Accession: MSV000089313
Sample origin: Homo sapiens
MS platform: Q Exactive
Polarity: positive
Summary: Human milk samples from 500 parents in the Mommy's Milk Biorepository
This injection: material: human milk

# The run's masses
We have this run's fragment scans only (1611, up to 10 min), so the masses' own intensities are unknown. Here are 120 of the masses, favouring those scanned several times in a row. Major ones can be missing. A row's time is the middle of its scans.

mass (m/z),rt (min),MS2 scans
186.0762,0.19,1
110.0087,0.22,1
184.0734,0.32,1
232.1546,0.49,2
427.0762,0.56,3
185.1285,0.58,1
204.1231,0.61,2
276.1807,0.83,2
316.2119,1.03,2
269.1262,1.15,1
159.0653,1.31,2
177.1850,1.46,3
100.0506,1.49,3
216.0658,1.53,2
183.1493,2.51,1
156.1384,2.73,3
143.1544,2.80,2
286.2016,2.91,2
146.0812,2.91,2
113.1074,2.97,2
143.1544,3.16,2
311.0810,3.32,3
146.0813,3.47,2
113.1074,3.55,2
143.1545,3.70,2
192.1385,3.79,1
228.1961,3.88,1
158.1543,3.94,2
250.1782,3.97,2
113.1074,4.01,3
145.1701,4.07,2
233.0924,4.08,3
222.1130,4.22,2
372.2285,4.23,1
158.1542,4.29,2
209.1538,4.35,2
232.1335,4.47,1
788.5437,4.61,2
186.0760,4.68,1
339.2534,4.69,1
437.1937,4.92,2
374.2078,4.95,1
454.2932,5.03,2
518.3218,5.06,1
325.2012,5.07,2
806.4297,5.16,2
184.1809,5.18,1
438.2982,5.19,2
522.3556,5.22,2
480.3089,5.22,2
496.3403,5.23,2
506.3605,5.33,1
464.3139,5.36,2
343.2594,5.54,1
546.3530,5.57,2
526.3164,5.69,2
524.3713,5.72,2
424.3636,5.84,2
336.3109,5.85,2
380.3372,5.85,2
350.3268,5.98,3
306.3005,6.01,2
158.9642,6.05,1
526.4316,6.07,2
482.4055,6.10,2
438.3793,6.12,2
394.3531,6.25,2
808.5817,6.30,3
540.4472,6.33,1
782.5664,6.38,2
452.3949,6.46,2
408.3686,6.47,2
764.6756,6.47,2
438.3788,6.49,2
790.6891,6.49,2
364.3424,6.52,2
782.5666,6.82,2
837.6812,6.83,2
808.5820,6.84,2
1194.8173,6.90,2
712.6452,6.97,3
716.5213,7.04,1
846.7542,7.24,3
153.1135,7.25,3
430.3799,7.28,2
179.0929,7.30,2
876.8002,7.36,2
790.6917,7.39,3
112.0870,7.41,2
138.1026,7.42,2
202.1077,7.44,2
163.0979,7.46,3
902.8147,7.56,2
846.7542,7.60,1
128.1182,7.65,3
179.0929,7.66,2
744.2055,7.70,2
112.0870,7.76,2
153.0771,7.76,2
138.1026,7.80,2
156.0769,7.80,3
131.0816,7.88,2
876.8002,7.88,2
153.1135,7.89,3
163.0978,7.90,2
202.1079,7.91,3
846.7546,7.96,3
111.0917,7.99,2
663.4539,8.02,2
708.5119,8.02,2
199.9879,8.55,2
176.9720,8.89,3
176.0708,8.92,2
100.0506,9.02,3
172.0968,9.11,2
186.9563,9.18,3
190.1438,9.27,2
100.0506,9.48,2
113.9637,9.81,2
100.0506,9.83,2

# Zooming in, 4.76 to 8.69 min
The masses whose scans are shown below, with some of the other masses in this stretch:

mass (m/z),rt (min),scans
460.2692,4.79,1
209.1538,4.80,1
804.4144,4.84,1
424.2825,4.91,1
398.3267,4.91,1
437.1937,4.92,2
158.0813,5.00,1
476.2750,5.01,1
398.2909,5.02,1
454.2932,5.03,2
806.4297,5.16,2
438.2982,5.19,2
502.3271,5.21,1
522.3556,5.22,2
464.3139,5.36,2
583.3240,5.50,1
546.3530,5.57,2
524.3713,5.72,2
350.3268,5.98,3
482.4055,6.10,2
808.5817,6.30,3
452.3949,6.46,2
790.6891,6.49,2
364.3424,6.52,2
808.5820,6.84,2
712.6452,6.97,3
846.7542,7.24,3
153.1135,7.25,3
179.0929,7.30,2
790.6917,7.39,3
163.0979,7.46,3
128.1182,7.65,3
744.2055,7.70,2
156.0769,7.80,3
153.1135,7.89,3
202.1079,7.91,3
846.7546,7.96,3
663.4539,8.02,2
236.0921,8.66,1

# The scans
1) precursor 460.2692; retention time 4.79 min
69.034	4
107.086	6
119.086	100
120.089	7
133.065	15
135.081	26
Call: Likely formula C26H34O6 ([M+NH4]+, ion C26H38NO6+). This scan alone may not settle the call. (p = 0.76).
Fragment ions: 135.081 C9H11O+ | 133.065 C9H9O+ | 119.086 C9H11+ | 107.086 C8H11+ | 69.034 C4H5O+

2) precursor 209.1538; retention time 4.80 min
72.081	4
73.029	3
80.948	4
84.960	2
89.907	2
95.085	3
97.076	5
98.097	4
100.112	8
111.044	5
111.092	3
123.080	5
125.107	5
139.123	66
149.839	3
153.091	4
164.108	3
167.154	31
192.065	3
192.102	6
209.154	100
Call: Best ion formula, uncertain: C13H21O2+. This scan alone may not settle the call.

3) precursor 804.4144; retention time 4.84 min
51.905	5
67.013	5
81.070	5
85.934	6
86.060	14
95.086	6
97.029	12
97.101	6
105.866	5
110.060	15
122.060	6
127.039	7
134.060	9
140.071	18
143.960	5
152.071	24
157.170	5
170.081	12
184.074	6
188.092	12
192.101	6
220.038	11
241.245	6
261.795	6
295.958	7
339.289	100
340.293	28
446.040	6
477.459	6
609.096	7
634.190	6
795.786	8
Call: Small ions: 170.081 C8H12NO3+, 157.170 C9H21N2+, 152.071 C8H10NO2+, 140.071 C7H10NO2+, 127.039 C6H7O3+, 122.060 C7H8NO+, 110.060 C6H8NO+, 97.101 C7H13+, 97.029 C5H5O2+, 95.086 C7H11+, 86.060 C4H8NO+, 81.070 C6H9+. Formula: undetermined. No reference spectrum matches.

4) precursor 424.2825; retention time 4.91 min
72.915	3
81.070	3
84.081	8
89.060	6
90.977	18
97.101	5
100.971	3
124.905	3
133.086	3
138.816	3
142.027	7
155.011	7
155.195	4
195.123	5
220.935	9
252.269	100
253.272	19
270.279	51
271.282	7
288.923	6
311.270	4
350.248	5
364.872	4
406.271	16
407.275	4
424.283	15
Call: Likely formula C20H42NO6P ([M+H]+, ion C20H43NO6P+). (p = 0.87). Likely class: Glycerophospholipids.
Fragment ions: 424.283 C20H43NO6P+ (precursor) | 406.271 C20H41NO5P+ | 270.279 C17H36NO+ | 252.269 C17H34N+ | 155.011 C3H8O5P+ | 142.027 C2H9NO4P+ | 97.101 C7H13+ | 89.060 C4H9O2+ | 84.081 C5H10N+

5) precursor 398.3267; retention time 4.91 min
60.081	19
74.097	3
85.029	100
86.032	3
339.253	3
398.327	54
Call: [M+H]+ of CAR 16:1, C23H43NO4 (rule-based lipid annotation).
Fragment ions: 398.327 C23H44NO4+ (precursor) | 85.029 C4H5O2+ | 60.081 C3H10N+

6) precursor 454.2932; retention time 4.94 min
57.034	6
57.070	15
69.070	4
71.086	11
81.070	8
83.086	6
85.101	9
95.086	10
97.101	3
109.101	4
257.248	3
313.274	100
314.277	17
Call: [M+H]+ of LPE 16:0, C21H44NO7P (rule-based lipid annotation). The spectrum gives chain length, not branching or attachment site.
Fragment ions: 313.274 C19H37O3+ | 109.101 C8H13+ | 95.086 C7H11+ | 85.101 C6H13+ | 83.086 C6H11+ | 81.070 C6H9+ | 71.086 C5H11+ | 57.070 C4H9+ | 57.034 C3H5O+

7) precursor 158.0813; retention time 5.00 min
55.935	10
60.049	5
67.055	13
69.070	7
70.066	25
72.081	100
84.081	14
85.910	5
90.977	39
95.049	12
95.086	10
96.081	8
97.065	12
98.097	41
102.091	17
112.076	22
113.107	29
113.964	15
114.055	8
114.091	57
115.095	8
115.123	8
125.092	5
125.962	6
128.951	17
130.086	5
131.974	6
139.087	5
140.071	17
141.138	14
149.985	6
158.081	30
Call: Best ion formula, uncertain: C7H12NO3+. (p = 0.87).
Fragment ions: 158.081 C7H12NO3+ (precursor) | 140.071 C7H10NO2+ | 130.086 C6H12NO2+ | 114.091 C6H12NO+ | 114.055 C5H8NO2+ | 112.076 C6H10NO+ | 102.091 C5H12NO+ | 97.065 C6H9O+ | 96.081 C6H10N+ | 95.049 C6H7O+ | 84.081 C5H10N+ | 72.081 C4H10N+ | 70.066 C4H8N+ | 69.070 C5H9+ | 67.055 C5H7+

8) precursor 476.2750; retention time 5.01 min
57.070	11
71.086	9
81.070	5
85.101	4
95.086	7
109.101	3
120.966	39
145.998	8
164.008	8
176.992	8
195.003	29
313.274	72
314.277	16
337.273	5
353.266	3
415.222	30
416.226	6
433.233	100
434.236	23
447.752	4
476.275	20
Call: Comes out with scan 6, and the two masses fit one molecule, C21H44NO7P, as [M+H]+ there and [M+Na]+ here. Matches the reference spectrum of LPE 16:0: C21H44NO7P, ion [M+Na]+. (lysophosphatidylethanolamine).
Fragment ions: 476.275 C21H44NNaO7P+ (precursor) | 433.233 C19H39NaO7P+ | 415.222 C19H37NaO6P+ | 353.266 C19H38NaO4+ | 313.274 C19H37O3+ | 195.003 C3H9NaO6P+ | 176.992 C3H7NaO5P+ | 164.008 C2H8NNaO4P+ | 145.998 C2H6NNaO3P+ | 109.101 C8H13+ | 95.086 C7H11+ | 85.101 C6H13+ | 81.070 C6H9+ | 71.086 C5H11+ | 57.070 C4H9+

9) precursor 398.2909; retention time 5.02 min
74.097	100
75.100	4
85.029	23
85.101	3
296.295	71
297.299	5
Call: Best ion formula, uncertain: C22H40NO5+. This scan alone may not settle the call. (p = 0.88).
Fragment ions: 296.295 C19H38NO+ | 85.029 C4H5O2+ | 74.097 C4H12N+

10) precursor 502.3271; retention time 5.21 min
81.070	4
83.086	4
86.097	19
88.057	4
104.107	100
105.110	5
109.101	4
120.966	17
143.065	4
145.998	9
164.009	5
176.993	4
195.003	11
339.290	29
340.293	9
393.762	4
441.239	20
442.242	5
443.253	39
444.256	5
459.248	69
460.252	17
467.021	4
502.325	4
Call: Likely formula C24H50NO6P ([M+Na]+, ion C24H50NNaO6P+). (p = 0.97). Likely class: Glycerophospholipids.
Fragment ions: 502.325 C24H50NNaO6P+ (precursor) | 443.253 C21H41NaO6P+ | 339.290 C21H39O3+ | 195.003 C3H9NaO6P+ | 176.993 C3H7NaO5P+ | 164.009 C2H8NNaO4P+ | 145.998 C2H6NNaO3P+ | 109.101 C8H13+ | 104.107 C5H14NO+ | 86.097 C5H12N+ | 83.086 C6H11+ | 81.070 C6H9+

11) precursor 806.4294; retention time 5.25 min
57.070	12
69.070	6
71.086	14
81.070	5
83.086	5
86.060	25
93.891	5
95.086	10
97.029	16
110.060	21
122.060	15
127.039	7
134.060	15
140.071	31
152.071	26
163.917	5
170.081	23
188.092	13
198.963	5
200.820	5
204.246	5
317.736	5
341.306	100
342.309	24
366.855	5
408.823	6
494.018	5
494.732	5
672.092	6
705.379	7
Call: Small ions: 170.081 C8H12NO3+, 152.071 C8H10NO2+, 140.071 C7H10NO2+, 127.039 C6H7O3+, 122.060 C7H8NO+, 110.060 C6H8NO+, 97.029 C5H5O2+, 95.086 C7H11+, 86.060 C4H8NO+, 81.070 C6H9+, 71.086 C5H11+, 69.070 C5H9+, 57.070 C4H9+. Formula: undetermined. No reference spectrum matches.

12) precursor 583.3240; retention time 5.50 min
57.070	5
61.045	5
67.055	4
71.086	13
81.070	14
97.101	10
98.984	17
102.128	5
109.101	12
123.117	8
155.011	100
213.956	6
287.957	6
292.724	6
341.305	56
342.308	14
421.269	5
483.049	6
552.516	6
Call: Likely the lipid LPI 18:0 (C27H53O12P, [M+H-H2O]+). (p = 0.79).
Fragment ions: 341.305 C21H41O3+ | 155.011 C3H8O5P+ | 123.117 C9H15+ | 109.101 C8H13+ | 98.984 H4O4P+ | 97.101 C7H13+ | 81.070 C6H9+ | 71.086 C5H11+ | 67.055 C5H7+ | 57.070 C4H9+

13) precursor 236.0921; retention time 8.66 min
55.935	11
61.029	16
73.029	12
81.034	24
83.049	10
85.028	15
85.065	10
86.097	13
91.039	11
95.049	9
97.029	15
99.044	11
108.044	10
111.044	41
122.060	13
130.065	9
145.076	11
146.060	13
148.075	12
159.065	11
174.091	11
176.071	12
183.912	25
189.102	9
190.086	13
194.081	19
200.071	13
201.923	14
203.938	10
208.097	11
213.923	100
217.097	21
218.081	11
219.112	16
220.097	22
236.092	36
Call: Composition C12H14NO4+; not identified further. This ion alone may not settle the call. (p = 0.96).
Fragment ions: 236.092 C12H14NO4+ (precursor) | 218.081 C12H12NO3+ | 208.097 C11H14NO3+ | 200.071 C12H10NO2+ | 194.081 C10H12NO3+ | 190.086 C11H12NO2+ | 176.071 C10H10NO2+ | 174.091 C11H12NO+ | 159.065 C7H11O4+ | 148.075 C9H10NO+ | 146.060 C9H8NO+ | 130.065 C9H8N+ | 122.060 C7H8NO+ | 111.044 C6H7O2+ | 108.044 C6H6NO+ | 99.044 C5H7O2+ | 97.029 C5H5O2+ | 95.049 C6H7O+ | 91.039 C3H7O3+ | 85.065 C5H9O+ | 85.028 C4H5O2+ | 83.049 C5H7O+ | 81.034 C5H5O+ | 73.029 C3H5O2+ | 61.029 C2H5O2+

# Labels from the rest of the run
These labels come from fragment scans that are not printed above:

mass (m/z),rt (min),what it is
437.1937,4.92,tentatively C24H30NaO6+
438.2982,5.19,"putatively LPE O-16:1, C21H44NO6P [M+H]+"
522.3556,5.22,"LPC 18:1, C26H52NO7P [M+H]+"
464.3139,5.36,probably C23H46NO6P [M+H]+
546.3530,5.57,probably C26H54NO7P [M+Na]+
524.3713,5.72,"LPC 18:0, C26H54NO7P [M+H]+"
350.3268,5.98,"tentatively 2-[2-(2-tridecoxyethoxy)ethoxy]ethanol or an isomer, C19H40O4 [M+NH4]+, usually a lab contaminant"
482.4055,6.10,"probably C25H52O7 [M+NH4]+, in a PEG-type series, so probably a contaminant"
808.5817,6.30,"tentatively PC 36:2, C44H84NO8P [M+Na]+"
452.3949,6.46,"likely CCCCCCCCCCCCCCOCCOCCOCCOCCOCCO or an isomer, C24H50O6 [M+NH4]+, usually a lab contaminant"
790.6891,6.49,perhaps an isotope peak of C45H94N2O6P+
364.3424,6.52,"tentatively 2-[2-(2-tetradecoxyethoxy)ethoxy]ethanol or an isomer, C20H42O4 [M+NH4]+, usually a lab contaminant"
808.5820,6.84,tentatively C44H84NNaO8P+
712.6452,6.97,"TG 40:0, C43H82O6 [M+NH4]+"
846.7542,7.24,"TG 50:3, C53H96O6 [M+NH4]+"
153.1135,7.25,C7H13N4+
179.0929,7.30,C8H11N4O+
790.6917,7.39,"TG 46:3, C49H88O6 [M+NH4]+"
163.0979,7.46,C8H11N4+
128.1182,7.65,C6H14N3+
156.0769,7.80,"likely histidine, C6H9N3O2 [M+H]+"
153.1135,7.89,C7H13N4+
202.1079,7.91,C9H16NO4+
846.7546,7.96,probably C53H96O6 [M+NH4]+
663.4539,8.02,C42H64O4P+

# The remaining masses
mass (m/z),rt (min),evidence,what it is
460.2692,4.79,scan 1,probably C26H34O6 [M+NH4]+
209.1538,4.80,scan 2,tentatively C13H21O2+
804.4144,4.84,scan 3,unknown
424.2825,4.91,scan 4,probably C20H42NO6P [M+H]+
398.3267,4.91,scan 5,"CAR 16:1, C23H43NO4 [M+H]+"
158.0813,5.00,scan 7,tentatively C7H12NO3+
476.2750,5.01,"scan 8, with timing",probably [M+Na]+ of the molecule that gives 454.2932 (LPE 16:0)
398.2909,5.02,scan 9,tentatively C22H40NO5+
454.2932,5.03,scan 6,"LPE 16:0, C21H44NO7P [M+H]+"
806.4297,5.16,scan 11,unknown
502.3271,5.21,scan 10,probably C24H50NO6P [M+Na]+
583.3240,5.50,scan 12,"likely LPI 18:0, C27H53O12P [M+H-H2O]+"
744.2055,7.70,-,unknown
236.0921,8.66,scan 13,probably C12H14NO4+

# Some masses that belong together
- At 5.03 min, 2 masses probably come from one molecule, LPE 16:0 (C21H44NO7P): 454.2932 [M+H]+ and 476.2750 [M+Na]+.